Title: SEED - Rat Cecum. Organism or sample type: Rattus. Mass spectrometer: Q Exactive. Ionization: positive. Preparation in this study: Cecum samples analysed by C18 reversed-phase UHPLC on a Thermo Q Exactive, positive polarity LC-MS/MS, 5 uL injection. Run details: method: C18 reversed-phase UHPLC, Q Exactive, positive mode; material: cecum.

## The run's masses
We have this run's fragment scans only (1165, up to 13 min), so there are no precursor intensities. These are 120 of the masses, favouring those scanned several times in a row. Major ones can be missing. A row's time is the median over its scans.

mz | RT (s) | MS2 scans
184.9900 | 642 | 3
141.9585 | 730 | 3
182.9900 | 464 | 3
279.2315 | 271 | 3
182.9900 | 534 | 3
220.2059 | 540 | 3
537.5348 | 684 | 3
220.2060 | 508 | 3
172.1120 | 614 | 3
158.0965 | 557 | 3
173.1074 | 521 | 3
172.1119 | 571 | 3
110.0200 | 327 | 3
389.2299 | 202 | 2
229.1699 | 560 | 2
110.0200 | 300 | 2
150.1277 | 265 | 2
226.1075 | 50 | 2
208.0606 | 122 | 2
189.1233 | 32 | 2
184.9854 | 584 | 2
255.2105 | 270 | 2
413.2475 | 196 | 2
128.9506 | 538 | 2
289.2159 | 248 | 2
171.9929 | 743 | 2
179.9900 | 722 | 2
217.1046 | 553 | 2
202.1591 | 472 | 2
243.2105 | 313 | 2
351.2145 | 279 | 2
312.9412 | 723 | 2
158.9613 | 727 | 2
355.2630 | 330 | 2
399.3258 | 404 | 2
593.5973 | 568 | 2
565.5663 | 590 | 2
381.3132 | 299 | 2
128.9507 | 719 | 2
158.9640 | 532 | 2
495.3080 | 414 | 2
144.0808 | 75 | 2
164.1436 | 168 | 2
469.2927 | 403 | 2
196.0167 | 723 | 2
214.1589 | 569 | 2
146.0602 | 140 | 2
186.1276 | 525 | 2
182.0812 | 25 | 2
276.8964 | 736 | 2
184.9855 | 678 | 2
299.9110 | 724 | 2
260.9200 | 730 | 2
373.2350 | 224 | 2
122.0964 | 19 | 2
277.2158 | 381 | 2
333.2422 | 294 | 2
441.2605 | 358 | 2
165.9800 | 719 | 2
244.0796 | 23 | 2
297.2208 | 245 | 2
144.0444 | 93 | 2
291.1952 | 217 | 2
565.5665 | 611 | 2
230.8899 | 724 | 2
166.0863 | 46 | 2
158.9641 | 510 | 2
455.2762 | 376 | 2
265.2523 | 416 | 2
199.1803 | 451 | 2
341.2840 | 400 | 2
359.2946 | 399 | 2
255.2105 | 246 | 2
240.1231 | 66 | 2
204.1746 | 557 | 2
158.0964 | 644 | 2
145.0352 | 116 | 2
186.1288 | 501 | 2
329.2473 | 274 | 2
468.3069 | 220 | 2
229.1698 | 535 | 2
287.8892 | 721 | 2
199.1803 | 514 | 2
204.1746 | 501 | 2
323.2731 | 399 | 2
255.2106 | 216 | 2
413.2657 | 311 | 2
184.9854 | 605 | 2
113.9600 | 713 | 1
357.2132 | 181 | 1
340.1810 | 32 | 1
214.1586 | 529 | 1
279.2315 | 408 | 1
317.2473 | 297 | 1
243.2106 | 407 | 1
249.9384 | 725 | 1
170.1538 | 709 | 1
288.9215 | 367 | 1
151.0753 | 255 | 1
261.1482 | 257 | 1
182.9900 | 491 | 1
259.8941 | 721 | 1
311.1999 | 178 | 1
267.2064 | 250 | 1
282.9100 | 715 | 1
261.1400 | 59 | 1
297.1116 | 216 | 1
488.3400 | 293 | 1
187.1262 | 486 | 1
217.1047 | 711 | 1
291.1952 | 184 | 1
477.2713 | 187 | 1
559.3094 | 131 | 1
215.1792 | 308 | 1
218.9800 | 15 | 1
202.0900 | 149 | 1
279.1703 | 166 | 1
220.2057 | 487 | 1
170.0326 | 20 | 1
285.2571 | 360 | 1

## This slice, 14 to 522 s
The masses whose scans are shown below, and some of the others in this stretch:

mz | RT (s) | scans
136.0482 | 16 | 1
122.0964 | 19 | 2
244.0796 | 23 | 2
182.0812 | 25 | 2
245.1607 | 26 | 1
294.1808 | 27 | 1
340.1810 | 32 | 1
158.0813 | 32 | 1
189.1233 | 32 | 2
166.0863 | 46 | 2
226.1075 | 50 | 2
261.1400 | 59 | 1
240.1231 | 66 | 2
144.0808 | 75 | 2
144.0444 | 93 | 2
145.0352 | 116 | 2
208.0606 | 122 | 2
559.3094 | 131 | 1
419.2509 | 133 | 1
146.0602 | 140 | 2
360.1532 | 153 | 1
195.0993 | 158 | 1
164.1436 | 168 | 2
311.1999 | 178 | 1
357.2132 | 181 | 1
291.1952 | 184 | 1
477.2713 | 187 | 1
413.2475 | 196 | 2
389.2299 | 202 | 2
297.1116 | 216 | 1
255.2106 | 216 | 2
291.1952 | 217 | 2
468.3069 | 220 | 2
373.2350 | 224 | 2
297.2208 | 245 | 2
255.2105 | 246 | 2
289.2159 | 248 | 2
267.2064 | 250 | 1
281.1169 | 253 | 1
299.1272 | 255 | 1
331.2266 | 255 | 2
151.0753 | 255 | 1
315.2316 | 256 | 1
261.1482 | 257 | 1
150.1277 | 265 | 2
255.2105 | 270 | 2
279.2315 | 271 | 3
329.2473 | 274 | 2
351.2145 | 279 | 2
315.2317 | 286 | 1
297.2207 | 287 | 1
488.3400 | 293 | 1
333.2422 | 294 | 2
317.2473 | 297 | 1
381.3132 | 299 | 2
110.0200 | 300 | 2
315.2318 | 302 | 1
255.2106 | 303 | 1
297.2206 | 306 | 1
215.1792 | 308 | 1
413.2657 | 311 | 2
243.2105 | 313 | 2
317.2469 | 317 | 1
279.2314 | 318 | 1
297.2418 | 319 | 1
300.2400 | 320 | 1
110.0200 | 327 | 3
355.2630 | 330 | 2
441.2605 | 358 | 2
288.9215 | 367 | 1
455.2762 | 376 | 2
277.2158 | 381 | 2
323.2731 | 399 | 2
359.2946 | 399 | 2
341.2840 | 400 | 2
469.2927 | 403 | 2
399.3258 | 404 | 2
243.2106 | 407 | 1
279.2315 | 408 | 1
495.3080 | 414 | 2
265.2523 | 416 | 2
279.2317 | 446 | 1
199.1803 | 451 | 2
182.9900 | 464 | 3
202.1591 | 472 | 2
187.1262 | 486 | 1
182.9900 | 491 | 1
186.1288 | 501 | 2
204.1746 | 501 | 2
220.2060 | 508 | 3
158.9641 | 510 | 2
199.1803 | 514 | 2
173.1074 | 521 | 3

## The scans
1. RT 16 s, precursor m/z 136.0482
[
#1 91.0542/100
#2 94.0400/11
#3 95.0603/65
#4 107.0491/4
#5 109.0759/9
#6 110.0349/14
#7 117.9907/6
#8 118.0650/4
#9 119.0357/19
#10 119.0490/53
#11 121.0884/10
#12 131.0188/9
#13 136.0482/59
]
By mass alone: 94.0400 C4H4N3+. No formula scored well. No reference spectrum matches.

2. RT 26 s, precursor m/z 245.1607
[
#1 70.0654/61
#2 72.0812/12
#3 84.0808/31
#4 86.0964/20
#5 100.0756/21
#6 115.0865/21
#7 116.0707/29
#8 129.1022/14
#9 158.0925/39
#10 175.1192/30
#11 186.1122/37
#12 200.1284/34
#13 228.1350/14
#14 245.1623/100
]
C10H20N4O3, [M+H]+: C4:0 N-Acyl Arginine or an isomer (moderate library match). C(C)CC(=O)NC(CCCN=C(N)N)C(=O)O.
Peaks: 70.0654 C4H8N+ loss of C6H13N3O3; 72.0812 C4H10N+ loss of C6H11N3O3; 115.0865 C5H11N2O+ loss of C5H10N2O2; 116.0707 C5H10NO2+ loss of C5H11N3O; 158.0925 C6H12N3O2+ loss of C4H9NO; 175.1192 C6H15N4O2+ loss of C4H6O; 186.1122 C9H16NO3+ loss of CH5N3; 228.1350 C10H18N3O3+ loss of NH3; 245.1623 C10H21N4O3+ (precursor)

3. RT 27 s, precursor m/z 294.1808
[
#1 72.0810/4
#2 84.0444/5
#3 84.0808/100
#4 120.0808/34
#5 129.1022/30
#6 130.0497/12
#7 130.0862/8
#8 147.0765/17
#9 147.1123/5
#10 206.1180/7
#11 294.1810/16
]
Likely formula C15H23N3O3 ([M+H]+, ion C15H24N3O3+).
Peaks: 72.0810 C4H10N+; 84.0444 C4H6NO+; 84.0808 C5H10N+; 120.0808 C8H10N+ loss of C7H14N2O3; 129.1022 C6H13N2O+ loss of C9H11NO2; 130.0497 C5H8NO3+ loss of C10H16N2; 130.0862 C6H12NO2+ loss of C9H12N2O; 147.0765 C5H11N2O3+ loss of C10H13N; 147.1123 C6H15N2O2+ loss of C9H9NO; 206.1180 C12H16NO2+ loss of C3H8N2O; 294.1810 C15H24N3O3+ (precursor)
Ranked candidates for C15H23N3O3 [M+H]+: Lysylphenylalanine, NCCCCC(N)C(=O)NC(Cc1ccccc1)C(=O)O (47%); phenylalanyllysine, NCCCCC(NC(=O)C(N)Cc1ccccc1)C(=O)O (11%); other (42%)

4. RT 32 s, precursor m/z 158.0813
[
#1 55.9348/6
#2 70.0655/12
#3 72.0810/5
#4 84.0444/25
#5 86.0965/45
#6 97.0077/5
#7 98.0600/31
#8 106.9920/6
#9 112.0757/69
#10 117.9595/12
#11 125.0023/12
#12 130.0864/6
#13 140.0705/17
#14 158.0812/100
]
The ion is C7H12NO3+.
Peaks: 70.0655 C4H8N+ loss of C3H4O3; 72.0810 C4H10N+ loss of C3H2O3; 84.0444 C4H6NO+ loss of C3H6O2; 86.0965 C5H12N+ loss of C2O3; 98.0600 C5H8NO+ loss of C2H4O2; 112.0757 C6H10NO+ loss of CH2O2; 130.0864 C6H12NO2+ loss of CO; 140.0705 C7H10NO2+ loss of H2O; 158.0812 C7H12NO3+ (precursor)
Ranked candidates: 2-(ethylamino)pentanedioic acid, CCNC(CCC(=O)O)C(=O)O as [M+H-H2O]+ (10%); 1-ethyl-5-oxopyrrolidine-2-carboxylic acid, CCN1C(=O)CCC1C(=O)O as [M+H]+ (6%); other (84%)

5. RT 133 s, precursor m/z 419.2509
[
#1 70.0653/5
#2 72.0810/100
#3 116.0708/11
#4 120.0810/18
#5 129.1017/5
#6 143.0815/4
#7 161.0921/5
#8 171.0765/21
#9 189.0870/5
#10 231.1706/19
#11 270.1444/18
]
Likely formula C18H34N4O7 ([M+H]+, ion C18H35N4O7+).
Peaks: 70.0653 C4H8N+; 72.0810 C4H10N+; 116.0708 C5H10NO2+; 120.0810 C8H10N+; 129.1017 C6H13N2O+; 143.0815 C6H11N2O2+; 161.0921 C6H13N2O3+; 171.0765 C7H11N2O3+; 189.0870 C7H13N2O4+; 231.1706 C11H23N2O3+ loss of C7H12N2O4; 270.1444 C12H20N3O4+ loss of C6H15NO3
Ranked candidates for C18H34N4O7 [M+H]+: CC(C)CC(NC(=O)C(NC(=O)C(NC(=O)C(N)CO)C(C)O)C(C)C)C(=O)O (22%); CCC(C)C(NC(=O)C(NC(=O)C(NC(=O)C(N)CO)C(C)O)C(C)C)C(=O)O (in silico) (3%); other (75%)

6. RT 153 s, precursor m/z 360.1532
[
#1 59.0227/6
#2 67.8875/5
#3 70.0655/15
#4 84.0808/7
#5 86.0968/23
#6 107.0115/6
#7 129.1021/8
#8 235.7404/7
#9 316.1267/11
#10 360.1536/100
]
Tentative formulas, best first: C16H21F3N3O3+ 0.84. If right, neutral C16H20F3N3O3, [M+H]+. If C16H21F3N3O3+: assigned product ions: 316.1267 C14H17F3N3O2+, 129.1021 C6H13N2O+, 86.0968 C5H12N+, 84.0808 C5H10N+, 70.0655 C4H8N+. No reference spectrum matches.

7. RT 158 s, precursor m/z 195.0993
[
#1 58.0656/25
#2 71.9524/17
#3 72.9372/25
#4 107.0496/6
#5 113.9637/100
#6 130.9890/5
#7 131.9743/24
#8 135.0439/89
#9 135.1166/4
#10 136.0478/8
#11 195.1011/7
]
By mass alone: 58.0656 C3H8N+. No formula scored well. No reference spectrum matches.

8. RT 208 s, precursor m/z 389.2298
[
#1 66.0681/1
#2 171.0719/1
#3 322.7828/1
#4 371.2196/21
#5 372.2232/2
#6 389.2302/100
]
Likely formula C21H34O5 ([M+Na]+, ion C21H34NaO5+).
Peaks: 371.2196 C21H32NaO4+ loss of H2O; 389.2302 C21H34NaO5+ (precursor)
Ranked candidates for C21H34O5 [M+Na]+: Arbaprostil, CCCCCC(C)(O)C=CC1C(O)CC(=O)C1CC=CCCCC(=O)O (44%); 15(R)-15-methyl Prostaglandin D2, CCCCCC(C)(O)C=CC1C(=O)CC(O)C1CC=CCCCC(=O)O (7%); CCCCC(C)C(O)C=CC1C(O)CC(=O)C1CC=CCCCC(=O)O (5%); other (44%)

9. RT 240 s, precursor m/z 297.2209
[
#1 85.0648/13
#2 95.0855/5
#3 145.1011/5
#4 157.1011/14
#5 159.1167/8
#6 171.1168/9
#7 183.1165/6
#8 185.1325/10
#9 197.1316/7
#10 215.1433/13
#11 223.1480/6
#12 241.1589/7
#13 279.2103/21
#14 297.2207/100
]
The ion is C21H29O+. May be an in-source fragment.
Peaks: 85.0648 C5H9O+; 95.0855 C7H11+; 145.1011 C11H13+ loss of C10H16O; 157.1011 C12H13+ loss of C9H16O; 159.1167 C12H15+ loss of C9H14O; 171.1168 C13H15+ loss of C8H14O; 183.1165 C14H15+ loss of C7H14O; 185.1325 C14H17+ loss of C7H12O; 197.1316 C15H17+ loss of C6H12O; 215.1433 C15H19O+ loss of C6H10; 223.1480 C17H19+ loss of C4H10O; 241.1589 C17H21O+ loss of C4H8; 279.2103 C21H27+ loss of H2O; 297.2207 C21H29O+ (precursor)

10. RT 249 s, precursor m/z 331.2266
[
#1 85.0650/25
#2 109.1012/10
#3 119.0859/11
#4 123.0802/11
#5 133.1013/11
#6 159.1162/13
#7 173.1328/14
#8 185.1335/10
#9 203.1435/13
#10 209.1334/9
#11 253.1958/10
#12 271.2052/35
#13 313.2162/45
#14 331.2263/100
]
The ion is C21H31O3+.
Peaks: 85.0650 C5H9O+; 109.1012 C8H13+; 119.0859 C9H11+; 123.0802 C8H11O+; 133.1013 C10H13+ loss of C11H18O3; 159.1162 C12H15+ loss of C9H16O3; 173.1328 C13H17+ loss of C8H14O3; 203.1435 C14H19O+ loss of C7H12O2; 253.1958 C19H25+ loss of C2H6O3; 271.2052 C19H27O+ loss of C2H4O2; 313.2162 C21H29O2+ loss of H2O; 331.2263 C21H31O3+ (precursor)

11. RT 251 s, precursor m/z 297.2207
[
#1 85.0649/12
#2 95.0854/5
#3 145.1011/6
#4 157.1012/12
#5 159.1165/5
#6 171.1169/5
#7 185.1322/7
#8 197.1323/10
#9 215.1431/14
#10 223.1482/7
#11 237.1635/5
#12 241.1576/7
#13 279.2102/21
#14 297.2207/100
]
The ion is C21H29O+.
Peaks: 85.0649 C5H9O+; 95.0854 C7H11+; 145.1011 C11H13+ loss of C10H16O; 157.1012 C12H13+ loss of C9H16O; 159.1165 C12H15+ loss of C9H14O; 171.1169 C13H15+ loss of C8H14O; 185.1322 C14H17+ loss of C7H12O; 197.1323 C15H17+ loss of C6H12O; 215.1431 C15H19O+ loss of C6H10; 223.1482 C17H19+ loss of C4H10O; 237.1635 C18H21+ loss of C3H8O; 279.2102 C21H27+ loss of H2O; 297.2207 C21H29O+ (precursor)

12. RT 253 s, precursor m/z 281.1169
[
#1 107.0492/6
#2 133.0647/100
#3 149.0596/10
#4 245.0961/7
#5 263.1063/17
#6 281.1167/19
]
The ion is C18H17O3+.
Peaks: 107.0492 C7H7O+ loss of C11H10O2; 133.0647 C9H9O+ loss of C9H8O2; 149.0596 C9H9O2+ loss of C9H8O; 245.0961 C18H13O+ loss of 2 H2O; 263.1063 C18H15O2+ loss of H2O; 281.1167 C18H17O3+ (precursor)

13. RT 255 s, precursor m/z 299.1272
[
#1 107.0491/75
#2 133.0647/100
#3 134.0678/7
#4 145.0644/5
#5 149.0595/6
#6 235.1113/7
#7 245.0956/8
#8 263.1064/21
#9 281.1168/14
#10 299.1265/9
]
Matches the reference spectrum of Enterolactone. Formula C18H18O4, ion [M+H]+, structure c1ccc(CC2C(=O)OCC2Cc2cccc(O)c2)cc1O.
Peaks: 107.0491 C7H7O+ from *Cc1cccc(O)c1; 133.0647 C9H9O+ loss of C9H10O3; 145.0644 C10H9O+ loss of C8H10O3; 149.0595 C9H9O2+ loss of C9H10O2; 235.1113 C17H15O+ loss of CH2O2 + H2O; 245.0956 C18H13O+ loss of 3 H2O; 263.1064 C18H15O2+ loss of 2 H2O; 281.1168 C18H17O3+ loss of H2O; 299.1265 C18H19O4+ (precursor)

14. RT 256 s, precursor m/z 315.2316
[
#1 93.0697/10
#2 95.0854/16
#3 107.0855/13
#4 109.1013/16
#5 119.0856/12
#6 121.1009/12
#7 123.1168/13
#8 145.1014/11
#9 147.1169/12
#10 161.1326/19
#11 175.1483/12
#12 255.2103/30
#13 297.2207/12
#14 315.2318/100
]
The ion is C21H31O2+.
Peaks: 93.0697 C7H9+; 95.0854 C7H11+; 107.0855 C8H11+; 109.1013 C8H13+; 119.0856 C9H11+ loss of C12H20O2; 121.1009 C9H13+ loss of C12H18O2; 123.1168 C9H15+ loss of C12H16O2; 145.1014 C11H13+ loss of C10H18O2; 147.1169 C11H15+ loss of C10H16O2; 161.1326 C12H17+ loss of C9H14O2; 175.1483 C13H19+ loss of C8H12O2; 255.2103 C19H27+ loss of C2H4O2; 297.2207 C21H29O+ loss of H2O; 315.2318 C21H31O2+ (precursor)

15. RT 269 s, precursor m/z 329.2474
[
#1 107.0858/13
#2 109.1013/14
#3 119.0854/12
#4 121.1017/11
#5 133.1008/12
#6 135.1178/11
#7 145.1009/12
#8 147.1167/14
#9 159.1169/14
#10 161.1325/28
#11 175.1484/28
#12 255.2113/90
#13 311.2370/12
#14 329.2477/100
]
The ion is C22H33O2+.
Peaks: 107.0858 C8H11+; 109.1013 C8H13+; 119.0854 C9H11+; 121.1017 C9H13+; 133.1008 C10H13+ loss of C12H20O2; 145.1009 C11H13+ loss of C11H20O2; 147.1167 C11H15+ loss of C11H18O2; 159.1169 C12H15+ loss of C10H18O2; 161.1325 C12H17+ loss of C10H16O2; 175.1484 C13H19+ loss of C9H14O2; 255.2113 C19H27+ loss of C3H6O2; 311.2370 C22H31O+ loss of H2O; 329.2477 C22H33O2+ (precursor)

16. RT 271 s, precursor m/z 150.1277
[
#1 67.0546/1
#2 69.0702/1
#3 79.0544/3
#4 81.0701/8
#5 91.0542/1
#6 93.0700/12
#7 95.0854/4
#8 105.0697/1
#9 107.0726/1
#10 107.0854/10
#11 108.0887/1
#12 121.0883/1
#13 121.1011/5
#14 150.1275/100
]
The ion is C10H16N+.
Peaks: 67.0546 C5H7+ loss of C5H9N; 69.0702 C5H9+ loss of C5H7N; 79.0544 C6H7+ loss of C4H9N; 81.0701 C6H9+ loss of C4H7N; 91.0542 C7H7+ loss of C3H9N; 93.0700 C7H9+ loss of C3H7N; 95.0854 C7H11+ loss of C3H5N; 105.0697 C8H9+ loss of C2H7N; 107.0726 C7H9N+•; 107.0854 C8H11+ loss of C2H5N; 121.0883 C8H11N+•; 121.1011 C9H13+ loss of CH3N; 150.1275 C10H16N+ (precursor)

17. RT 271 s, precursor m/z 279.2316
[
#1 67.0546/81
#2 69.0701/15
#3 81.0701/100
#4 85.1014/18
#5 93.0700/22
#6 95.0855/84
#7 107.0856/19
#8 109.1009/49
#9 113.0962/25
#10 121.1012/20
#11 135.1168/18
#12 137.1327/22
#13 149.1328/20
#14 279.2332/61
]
The ion is C18H31O2+.
Peaks: 67.0546 C5H7+; 69.0701 C5H9+; 81.0701 C6H9+ loss of C12H22O2; 85.1014 C6H13+ loss of C12H18O2; 93.0700 C7H9+ loss of C11H22O2; 95.0855 C7H11+ loss of C11H20O2; 107.0856 C8H11+ loss of C10H20O2; 109.1009 C8H13+ loss of C10H18O2; 113.0962 C7H13O+ loss of C11H18O; 121.1012 C9H13+ loss of C9H18O2; 135.1168 C10H15+ loss of C8H16O2; 137.1327 C10H17+ loss of C8H14O2; 149.1328 C11H17+ loss of C7H14O2; 279.2332 C18H31O2+ (precursor)

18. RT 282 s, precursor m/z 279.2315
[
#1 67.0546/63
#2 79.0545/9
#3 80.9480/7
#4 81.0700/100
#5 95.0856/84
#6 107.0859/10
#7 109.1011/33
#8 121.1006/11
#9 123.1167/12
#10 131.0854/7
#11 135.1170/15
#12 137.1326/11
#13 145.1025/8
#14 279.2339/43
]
The ion is C18H31O2+. Class: Fatty Acyls.
Peaks: 67.0546 C5H7+; 79.0545 C6H7+; 81.0700 C6H9+ loss of C12H22O2; 95.0856 C7H11+ loss of C11H20O2; 107.0859 C8H11+ loss of C10H20O2; 109.1011 C8H13+ loss of C10H18O2; 121.1006 C9H13+ loss of C9H18O2; 123.1167 C9H15+ loss of C9H16O2; 131.0854 C10H11+; 135.1170 C10H15+ loss of C8H16O2; 137.1326 C10H17+ loss of C8H14O2; 279.2339 C18H31O2+ (precursor)

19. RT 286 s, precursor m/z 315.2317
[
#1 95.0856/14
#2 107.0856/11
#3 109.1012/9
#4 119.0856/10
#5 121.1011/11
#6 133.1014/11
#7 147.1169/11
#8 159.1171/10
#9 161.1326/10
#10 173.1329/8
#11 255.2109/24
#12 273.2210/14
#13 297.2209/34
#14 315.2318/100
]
The ion is C21H31O2+. Class: Steroids and steroid derivatives.
Peaks: 95.0856 C7H11+; 107.0856 C8H11+; 109.1012 C8H13+; 119.0856 C9H11+ loss of C12H20O2; 121.1011 C9H13+ loss of C12H18O2; 133.1014 C10H13+ loss of C11H18O2; 147.1169 C11H15+ loss of C10H16O2; 159.1171 C12H15+ loss of C9H16O2; 161.1326 C12H17+ loss of C9H14O2; 173.1329 C13H17+ loss of C8H14O2; 255.2109 C19H27+ loss of C2H4O2; 273.2210 C19H29O+ loss of C2H2O; 297.2209 C21H29O+ loss of H2O; 315.2318 C21H31O2+ (precursor)

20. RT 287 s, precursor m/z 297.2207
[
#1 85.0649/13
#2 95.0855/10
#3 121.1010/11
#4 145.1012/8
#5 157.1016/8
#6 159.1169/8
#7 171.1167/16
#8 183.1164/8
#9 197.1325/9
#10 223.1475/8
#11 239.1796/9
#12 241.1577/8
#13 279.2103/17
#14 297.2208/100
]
The ion is C21H29O+.
Peaks: 85.0649 C5H9O+; 95.0855 C7H11+; 121.1010 C9H13+ loss of C12H16O; 145.1012 C11H13+ loss of C10H16O; 157.1016 C12H13+ loss of C9H16O; 159.1169 C12H15+ loss of C9H14O; 171.1167 C13H15+ loss of C8H14O; 183.1164 C14H15+ loss of C7H14O; 197.1325 C15H17+ loss of C6H12O; 223.1475 C17H19+ loss of C4H10O; 239.1796 C18H23+ loss of C3H6O; 241.1577 C17H21O+ loss of C4H8; 279.2103 C21H27+ loss of H2O; 297.2208 C21H29O+ (precursor)

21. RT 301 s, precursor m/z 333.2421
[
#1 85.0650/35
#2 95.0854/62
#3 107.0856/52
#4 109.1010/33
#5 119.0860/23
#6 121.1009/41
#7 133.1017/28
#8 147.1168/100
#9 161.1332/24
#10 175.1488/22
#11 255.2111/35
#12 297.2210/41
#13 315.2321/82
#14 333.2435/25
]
Likely formula C21H32O3 ([M+H]+, ion C21H33O3+).
Peaks: 85.0650 C5H9O+; 95.0854 C7H11+; 107.0856 C8H11+; 109.1010 C8H13+; 119.0860 C9H11+; 121.1009 C9H13+; 133.1017 C10H13+; 147.1168 C11H15+ loss of C10H18O3; 161.1332 C12H17+ loss of C9H16O3; 175.1488 C13H19+ loss of C8H14O3; 255.2111 C19H27+ loss of C2H6O3; 297.2210 C21H29O+ loss of 2 H2O; 315.2321 C21H31O2+ loss of H2O; 333.2435 C21H33O3+ (precursor)
Ranked candidates for C21H32O3 [M+H]+: Alfaxalone, CC(=O)C1CCC2C3CCC4CC(O)CCC4(C)C3C(=O)CC12C (24%); CC(=O)C1CCC2C3CCC4CCC(O)CC4(C)C3C(=O)CC12C (6%); CC(=O)C1CCC2C3CCC4CCCC(O)C4(C)C3C(=O)CC12C (5%); CC(=O)C1CCC2C3CCC4CC(O)C(=O)CC4(C)C3CCC12C (5%); CC(=O)C1CCC2(C)C(CCC3C4CCC(=O)OC4(C)CCC32)C1 (in silico) (3%); other (57%)

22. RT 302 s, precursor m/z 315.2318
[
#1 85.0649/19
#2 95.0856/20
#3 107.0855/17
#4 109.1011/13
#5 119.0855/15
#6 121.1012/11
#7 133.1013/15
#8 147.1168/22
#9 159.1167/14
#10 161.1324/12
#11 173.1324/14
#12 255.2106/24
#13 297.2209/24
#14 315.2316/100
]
The ion is C21H31O2+.
Peaks: 85.0649 C5H9O+; 95.0856 C7H11+; 107.0855 C8H11+; 109.1011 C8H13+; 119.0855 C9H11+ loss of C12H20O2; 121.1012 C9H13+ loss of C12H18O2; 133.1013 C10H13+ loss of C11H18O2; 147.1168 C11H15+ loss of C10H16O2; 159.1167 C12H15+ loss of C9H16O2; 161.1324 C12H17+ loss of C9H14O2; 173.1324 C13H17+ loss of C8H14O2; 255.2106 C19H27+ loss of C2H4O2; 297.2209 C21H29O+ loss of H2O; 315.2316 C21H31O2+ (precursor)

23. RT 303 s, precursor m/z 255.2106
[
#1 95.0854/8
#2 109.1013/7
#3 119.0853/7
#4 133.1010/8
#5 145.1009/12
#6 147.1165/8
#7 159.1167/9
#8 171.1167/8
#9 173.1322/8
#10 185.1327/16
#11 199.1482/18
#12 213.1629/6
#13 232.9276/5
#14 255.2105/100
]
The ion is C19H27+.
Peaks: 95.0854 C7H11+ loss of C12H16; 109.1013 C8H13+ loss of C11H14; 119.0853 C9H11+ loss of C10H16; 133.1010 C10H13+ loss of C9H14; 145.1009 C11H13+ loss of C8H14; 147.1165 C11H15+ loss of C8H12; 159.1167 C12H15+ loss of C7H12; 171.1167 C13H15+ loss of C6H12; 173.1322 C13H17+ loss of C6H10; 185.1327 C14H17+ loss of C5H10; 199.1482 C15H19+ loss of C4H8; 213.1629 C16H21+ loss of C3H6; 255.2105 C19H27+ (precursor)

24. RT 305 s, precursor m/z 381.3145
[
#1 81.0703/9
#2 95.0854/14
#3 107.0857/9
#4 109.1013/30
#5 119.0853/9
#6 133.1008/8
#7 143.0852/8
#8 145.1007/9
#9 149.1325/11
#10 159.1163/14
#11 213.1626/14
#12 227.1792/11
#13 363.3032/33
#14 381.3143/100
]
The ion is C27H41O+.
Peaks: 81.0703 C6H9+; 95.0854 C7H11+; 107.0857 C8H11+; 109.1013 C8H13+; 119.0853 C9H11+; 133.1008 C10H13+; 143.0852 C11H11+; 145.1007 C11H13+; 149.1325 C11H17+; 159.1163 C12H15+; 227.1792 C17H23+ loss of C10H18O; 363.3032 C27H39+ loss of H2O; 381.3143 C27H41O+ (precursor)
Ranked candidates: Secalciferol, C=C1CCC(O)CC1=CC=C1CCCC2(C)C1CCC2C(C)CCC(O)C(C)(C)O as [M+H-2H2O]+ (23%); C=C(C)C=CC=C(C)C1=CCC2C3CCC4CC(O)CCC4(C)C3CCC12C as [M+H]+ (4%); CC(C)=CCCC(C)C1CCC2C3C(O)C=C4CC(O)CCC4(C)C3CC(O)C12C as [M+H-2H2O]+ (in silico) (3%); other (70%)

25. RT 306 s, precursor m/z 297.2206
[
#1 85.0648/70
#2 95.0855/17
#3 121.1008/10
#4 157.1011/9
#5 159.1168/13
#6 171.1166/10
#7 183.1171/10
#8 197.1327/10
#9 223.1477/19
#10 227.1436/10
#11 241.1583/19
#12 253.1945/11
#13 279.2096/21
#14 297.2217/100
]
The ion is C21H29O+.
Peaks: 85.0648 C5H9O+; 95.0855 C7H11+; 121.1008 C9H13+ loss of C12H16O; 157.1011 C12H13+ loss of C9H16O; 159.1168 C12H15+ loss of C9H14O; 171.1166 C13H15+ loss of C8H14O; 183.1171 C14H15+ loss of C7H14O; 197.1327 C15H17+ loss of C6H12O; 223.1477 C17H19+ loss of C4H10O; 227.1436 C16H19O+ loss of C5H10; 241.1583 C17H21O+ loss of C4H8; 253.1945 C19H25+ loss of C2H4O; 279.2096 C21H27+ loss of H2O; 297.2217 C21H29O+ (precursor)

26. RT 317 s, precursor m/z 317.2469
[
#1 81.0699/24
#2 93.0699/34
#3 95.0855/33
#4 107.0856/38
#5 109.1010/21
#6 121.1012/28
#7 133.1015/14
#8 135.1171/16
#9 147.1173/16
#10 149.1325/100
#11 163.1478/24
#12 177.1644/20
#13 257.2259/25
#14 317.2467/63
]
The ion is C21H33O2+.
Peaks: 81.0699 C6H9+; 93.0699 C7H9+; 95.0855 C7H11+; 107.0856 C8H11+; 109.1010 C8H13+; 121.1012 C9H13+ loss of C12H20O2; 133.1015 C10H13+ loss of C11H20O2; 135.1171 C10H15+ loss of C11H18O2; 147.1173 C11H15+ loss of C10H18O2; 149.1325 C11H17+ loss of C10H16O2; 163.1478 C12H19+ loss of C9H14O2; 177.1644 C13H21+ loss of C8H12O2; 257.2259 C19H29+ loss of C2H4O2; 317.2467 C21H33O2+ (precursor)

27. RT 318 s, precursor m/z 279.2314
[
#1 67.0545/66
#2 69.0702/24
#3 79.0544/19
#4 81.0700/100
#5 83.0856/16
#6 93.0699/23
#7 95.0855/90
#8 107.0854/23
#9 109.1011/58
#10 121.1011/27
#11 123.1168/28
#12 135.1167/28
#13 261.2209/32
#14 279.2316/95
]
The ion is C18H31O2+.
Peaks: 67.0545 C5H7+; 69.0702 C5H9+; 79.0544 C6H7+; 81.0700 C6H9+ loss of C12H22O2; 83.0856 C6H11+ loss of C12H20O2; 93.0699 C7H9+ loss of C11H22O2; 95.0855 C7H11+ loss of C11H20O2; 107.0854 C8H11+ loss of C10H20O2; 109.1011 C8H13+ loss of C10H18O2; 121.1011 C9H13+ loss of C9H18O2; 123.1168 C9H15+ loss of C9H16O2; 135.1167 C10H15+ loss of C8H16O2; 261.2209 C18H29O+ loss of H2O; 279.2316 C18H31O2+ (precursor)

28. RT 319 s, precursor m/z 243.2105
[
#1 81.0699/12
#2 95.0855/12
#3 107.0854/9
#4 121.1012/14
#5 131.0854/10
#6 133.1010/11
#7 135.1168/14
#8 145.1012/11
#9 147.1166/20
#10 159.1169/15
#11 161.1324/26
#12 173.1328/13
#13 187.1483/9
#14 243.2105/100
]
The ion is C18H27+.
Peaks: 81.0699 C6H9+ loss of C12H18; 95.0855 C7H11+ loss of C11H16; 107.0854 C8H11+ loss of C10H16; 121.1012 C9H13+ loss of C9H14; 131.0854 C10H11+ loss of C8H16; 133.1010 C10H13+ loss of C8H14; 135.1168 C10H15+ loss of C8H12; 145.1012 C11H13+ loss of C7H14; 147.1166 C11H15+ loss of C7H12; 159.1169 C12H15+ loss of C6H12; 161.1324 C12H17+ loss of C6H10; 173.1328 C13H17+ loss of C5H10; 187.1483 C14H19+ loss of C4H8; 243.2105 C18H27+ (precursor)

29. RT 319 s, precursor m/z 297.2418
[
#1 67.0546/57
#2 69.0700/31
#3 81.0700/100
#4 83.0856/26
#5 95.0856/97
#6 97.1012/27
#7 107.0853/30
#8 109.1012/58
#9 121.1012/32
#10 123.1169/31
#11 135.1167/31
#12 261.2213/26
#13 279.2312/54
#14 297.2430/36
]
Tentatively the lipid FA 18:1;O2 (C18H34O4, [M+H-H2O]+).
Peaks: 67.0546 C5H7+; 69.0700 C5H9+; 81.0700 C6H9+; 83.0856 C6H11+; 95.0856 C7H11+; 97.1012 C7H13+; 107.0853 C8H11+ loss of C10H22O3; 109.1012 C8H13+ loss of C10H20O3; 121.1012 C9H13+ loss of C9H20O3; 123.1169 C9H15+ loss of C9H18O3; 135.1167 C10H15+ loss of C8H18O3; 261.2213 C18H29O+ loss of 2 H2O; 279.2312 C18H31O2+ loss of H2O; 297.2430 C18H33O3+ (precursor)

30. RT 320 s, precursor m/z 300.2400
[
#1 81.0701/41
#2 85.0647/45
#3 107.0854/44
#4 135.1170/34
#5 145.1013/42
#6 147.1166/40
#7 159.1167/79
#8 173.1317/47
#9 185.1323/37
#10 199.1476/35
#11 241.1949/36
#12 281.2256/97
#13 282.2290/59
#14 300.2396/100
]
Tentatively pregnenolone, CC(=O)C1CCC2C3CC=C4CC(O)CCC4(C)C3CCC12C (C21H32O2, [M+H-H2O]+). What was isolated is the M+1 isotope of that ion.

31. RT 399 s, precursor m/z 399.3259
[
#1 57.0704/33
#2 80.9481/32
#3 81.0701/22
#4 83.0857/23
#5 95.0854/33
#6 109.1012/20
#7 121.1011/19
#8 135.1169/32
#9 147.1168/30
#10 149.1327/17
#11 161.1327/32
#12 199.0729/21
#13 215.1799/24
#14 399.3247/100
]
The ion is C27H43O2+.
Peaks: 57.0704 C4H9+; 81.0701 C6H9+; 83.0857 C6H11+; 95.0854 C7H11+; 109.1012 C8H13+; 121.1011 C9H13+; 135.1169 C10H15+; 147.1168 C11H15+; 149.1327 C11H17+; 161.1327 C12H17+; 215.1799 C16H23+ loss of C11H20O2; 399.3247 C27H43O2+ (precursor)
Ranked candidates: 3beta,7beta-Dihydroxy-5beta-cholestan-26-oic acid, CC(CCCC(C)C1CCC2C3C(O)CC4CC(O)CCC4(C)C3CCC12C)C(=O)O as [M+H-2H2O]+ (20%); 3-hydroxy-5-cholestenoic acid, CC(CCCC(C)C1CCC2C3CC=C4CC(O)CCC4(C)C3CCC12C)C(=O)O as [M+H-H2O]+ (20%); other (60%)

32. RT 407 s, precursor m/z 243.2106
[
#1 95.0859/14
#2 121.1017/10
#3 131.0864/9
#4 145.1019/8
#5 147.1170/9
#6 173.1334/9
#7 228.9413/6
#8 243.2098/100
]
The ion is C18H27+.
Peaks: 95.0859 C7H11+ loss of C11H16; 121.1017 C9H13+ loss of C9H14; 131.0864 C10H11+ loss of C8H16; 145.1019 C11H13+ loss of C7H14; 147.1170 C11H15+ loss of C7H12; 173.1334 C13H17+ loss of C5H10; 243.2098 C18H27+ (precursor)

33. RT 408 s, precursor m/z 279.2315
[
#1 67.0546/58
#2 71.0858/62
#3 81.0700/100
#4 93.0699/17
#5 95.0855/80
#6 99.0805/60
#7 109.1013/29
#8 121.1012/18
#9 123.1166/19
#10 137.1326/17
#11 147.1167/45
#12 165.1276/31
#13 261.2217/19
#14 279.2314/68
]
The ion is C18H31O2+. May be an in-source fragment.
Peaks: 67.0546 C5H7+; 71.0858 C5H11+; 81.0700 C6H9+ loss of C12H22O2; 93.0699 C7H9+ loss of C11H22O2; 95.0855 C7H11+ loss of C11H20O2; 99.0805 C6H11O+ loss of C12H20O; 109.1013 C8H13+ loss of C10H18O2; 121.1012 C9H13+ loss of C9H18O2; 123.1166 C9H15+ loss of C9H16O2; 137.1326 C10H17+ loss of C8H14O2; 147.1167 C11H15+ loss of C7H16O2; 165.1276 C11H17O+ loss of C7H14O; 261.2217 C18H29O+ loss of H2O; 279.2314 C18H31O2+ (precursor)

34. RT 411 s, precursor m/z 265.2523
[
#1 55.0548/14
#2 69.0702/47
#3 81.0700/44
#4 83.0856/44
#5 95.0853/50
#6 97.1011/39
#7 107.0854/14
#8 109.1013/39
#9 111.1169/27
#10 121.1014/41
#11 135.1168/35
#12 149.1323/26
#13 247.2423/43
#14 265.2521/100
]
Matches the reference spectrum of FA 18:1: C18H34O2, ion [M+H-H2O]+.
Peaks: 55.0548 C4H7+; 69.0702 C5H9+ loss of C13H24O; 81.0700 C6H9+ loss of C12H24O; 83.0856 C6H11+ loss of C12H22O; 95.0853 C7H11+ loss of C11H22O; 97.1011 C7H13+ loss of C11H20O; 107.0854 C8H11+ loss of C10H22O; 109.1013 C8H13+ loss of C10H20O; 111.1169 C8H15+ loss of C10H18O; 121.1014 C9H13+ loss of C9H20O; 135.1168 C10H15+ loss of C8H18O; 149.1323 C11H17+ loss of C7H16O; 247.2423 C18H31+ loss of H2O; 265.2521 C18H33O+ (precursor)

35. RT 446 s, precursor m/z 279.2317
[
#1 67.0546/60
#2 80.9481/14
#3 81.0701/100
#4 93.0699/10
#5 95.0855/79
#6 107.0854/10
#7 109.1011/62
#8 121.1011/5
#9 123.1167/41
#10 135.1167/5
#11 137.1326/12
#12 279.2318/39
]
The ion is C18H31O2+. Class: Fatty Acyls.
Peaks: 67.0546 C5H7+; 81.0701 C6H9+ loss of C12H22O2; 93.0699 C7H9+ loss of C11H22O2; 95.0855 C7H11+ loss of C11H20O2; 107.0854 C8H11+ loss of C10H20O2; 109.1011 C8H13+ loss of C10H18O2; 121.1011 C9H13+ loss of C9H18O2; 123.1167 C9H15+ loss of C9H16O2; 135.1167 C10H15+ loss of C8H16O2; 137.1326 C10H17+ loss of C8H14O2; 279.2318 C18H31O2+ (precursor)

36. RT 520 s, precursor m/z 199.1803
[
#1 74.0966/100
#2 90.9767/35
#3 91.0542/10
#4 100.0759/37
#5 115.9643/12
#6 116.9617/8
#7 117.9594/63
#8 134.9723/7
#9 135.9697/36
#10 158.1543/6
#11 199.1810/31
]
Likely formula C11H22N2O ([M+H]+, ion C11H23N2O+).
Peaks: 74.0966 C4H12N+ loss of C7H11NO; 91.0542 C7H7+; 100.0759 C5H10NO+ loss of C6H13N; 158.1543 C9H20NO+ loss of C2H3N; 199.1810 C11H23N2O+ (precursor)
Ranked candidates for C11H22N2O [M+H]+: 3-cyclohexyl-1,1-diethylurea, CCN(CC)C(=O)NC1CCCCC1 (38%); other (62%)

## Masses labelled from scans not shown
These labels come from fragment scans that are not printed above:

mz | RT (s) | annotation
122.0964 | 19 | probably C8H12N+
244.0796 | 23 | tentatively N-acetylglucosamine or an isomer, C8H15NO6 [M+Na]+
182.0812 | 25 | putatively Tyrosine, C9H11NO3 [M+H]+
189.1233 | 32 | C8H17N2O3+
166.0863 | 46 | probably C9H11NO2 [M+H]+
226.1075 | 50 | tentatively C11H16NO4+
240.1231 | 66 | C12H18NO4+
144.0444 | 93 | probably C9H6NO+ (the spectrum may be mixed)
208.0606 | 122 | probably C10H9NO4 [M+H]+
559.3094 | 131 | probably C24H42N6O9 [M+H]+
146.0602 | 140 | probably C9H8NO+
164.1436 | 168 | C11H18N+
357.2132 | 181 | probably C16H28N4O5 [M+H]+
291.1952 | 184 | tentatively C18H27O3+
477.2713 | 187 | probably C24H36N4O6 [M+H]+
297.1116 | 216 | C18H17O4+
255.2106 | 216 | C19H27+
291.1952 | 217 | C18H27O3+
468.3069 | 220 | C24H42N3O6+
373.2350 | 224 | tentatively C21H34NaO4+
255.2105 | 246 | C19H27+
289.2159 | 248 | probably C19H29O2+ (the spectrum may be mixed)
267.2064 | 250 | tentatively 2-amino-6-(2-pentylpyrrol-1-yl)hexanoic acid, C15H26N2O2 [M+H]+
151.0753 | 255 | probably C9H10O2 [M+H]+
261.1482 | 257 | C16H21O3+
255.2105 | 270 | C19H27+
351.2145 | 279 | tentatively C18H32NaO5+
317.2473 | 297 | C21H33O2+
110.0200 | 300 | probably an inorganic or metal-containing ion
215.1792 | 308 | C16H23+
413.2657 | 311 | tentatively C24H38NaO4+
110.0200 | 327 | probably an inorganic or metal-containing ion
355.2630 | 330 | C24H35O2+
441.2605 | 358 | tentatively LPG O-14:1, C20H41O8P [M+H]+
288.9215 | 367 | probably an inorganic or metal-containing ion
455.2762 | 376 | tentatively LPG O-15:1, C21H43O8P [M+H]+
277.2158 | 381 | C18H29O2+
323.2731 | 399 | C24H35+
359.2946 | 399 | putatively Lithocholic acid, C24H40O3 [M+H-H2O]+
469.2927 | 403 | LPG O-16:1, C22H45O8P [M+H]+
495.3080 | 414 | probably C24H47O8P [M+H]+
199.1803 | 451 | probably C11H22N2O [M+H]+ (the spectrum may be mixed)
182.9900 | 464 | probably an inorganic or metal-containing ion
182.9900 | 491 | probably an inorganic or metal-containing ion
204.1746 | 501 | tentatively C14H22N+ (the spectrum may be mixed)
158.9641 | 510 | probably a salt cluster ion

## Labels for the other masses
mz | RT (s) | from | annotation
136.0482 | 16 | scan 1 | unknown
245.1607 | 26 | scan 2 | tentatively C4:0 N-Acyl Arginine or an isomer, C10H20N4O3 [M+H]+
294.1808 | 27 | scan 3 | probably C15H23N3O3 [M+H]+
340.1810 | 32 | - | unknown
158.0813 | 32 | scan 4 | C7H12NO3+
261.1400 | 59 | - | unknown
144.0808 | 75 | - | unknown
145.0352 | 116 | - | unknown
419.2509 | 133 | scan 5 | probably C18H34N4O7 [M+H]+
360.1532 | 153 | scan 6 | unknown
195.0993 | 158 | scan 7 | unknown
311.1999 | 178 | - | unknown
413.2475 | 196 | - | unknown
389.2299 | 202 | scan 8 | probably C21H34O5 [M+Na]+
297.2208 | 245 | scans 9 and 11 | C21H29O+
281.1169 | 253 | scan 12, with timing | probably [M+H-H2O]+ of the molecule that gives 299.1272 (putatively Enterolactone)
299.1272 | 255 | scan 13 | putatively Enterolactone, C18H18O4 [M+H]+
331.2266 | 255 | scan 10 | C21H31O3+
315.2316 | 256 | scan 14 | C21H31O2+
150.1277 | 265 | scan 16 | C10H16N+
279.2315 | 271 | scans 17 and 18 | C18H31O2+
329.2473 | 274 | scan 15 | C22H33O2+
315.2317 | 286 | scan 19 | C21H31O2+
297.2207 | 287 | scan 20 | C21H29O+
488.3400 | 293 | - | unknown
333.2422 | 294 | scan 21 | probably C21H32O3 [M+H]+
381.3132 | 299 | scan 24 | C27H41O+
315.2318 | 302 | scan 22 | C21H31O2+
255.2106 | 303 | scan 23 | C19H27+
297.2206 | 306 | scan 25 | C21H29O+
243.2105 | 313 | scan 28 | C18H27+
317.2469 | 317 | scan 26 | C21H33O2+
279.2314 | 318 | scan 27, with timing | probably [M+H-2H2O]+ of the molecule that gives 297.2418 (tentatively FA 18:1;O2)
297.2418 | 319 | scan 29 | tentatively FA 18:1;O2, C18H34O4 [M+H-H2O]+
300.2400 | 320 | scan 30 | perhaps an isotope peak of C21H31O+
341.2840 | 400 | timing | probably [M+H-2H2O]+ of the molecule that gives 359.2946 (putatively Lithocholic acid)
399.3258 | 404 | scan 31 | C27H43O2+
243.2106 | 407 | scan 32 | C18H27+
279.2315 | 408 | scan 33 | C18H31O2+
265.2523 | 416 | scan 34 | putatively FA 18:1, C18H34O2 [M+H-H2O]+
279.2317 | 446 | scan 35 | C18H31O2+
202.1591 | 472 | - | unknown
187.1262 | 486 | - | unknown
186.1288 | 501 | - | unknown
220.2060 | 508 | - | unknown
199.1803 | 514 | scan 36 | probably C11H22N2O [M+H]+
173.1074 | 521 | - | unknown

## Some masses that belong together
- At 255 s, 2 masses probably come from one molecule, putatively Enterolactone (C18H18O4): 299.1272 [M+H]+ and 281.1169 [M+H-H2O]+.
- At 319 s, 2 masses probably come from one molecule, tentatively FA 18:1;O2 (C18H34O4): 297.2418 [M+H-H2O]+ and 279.2314 [M+H-2H2O]+.
- At 399 s, 2 masses probably come from one molecule, putatively Lithocholic acid (C24H40O3): 359.2946 [M+H-H2O]+ and 341.2840 [M+H-2H2O]+.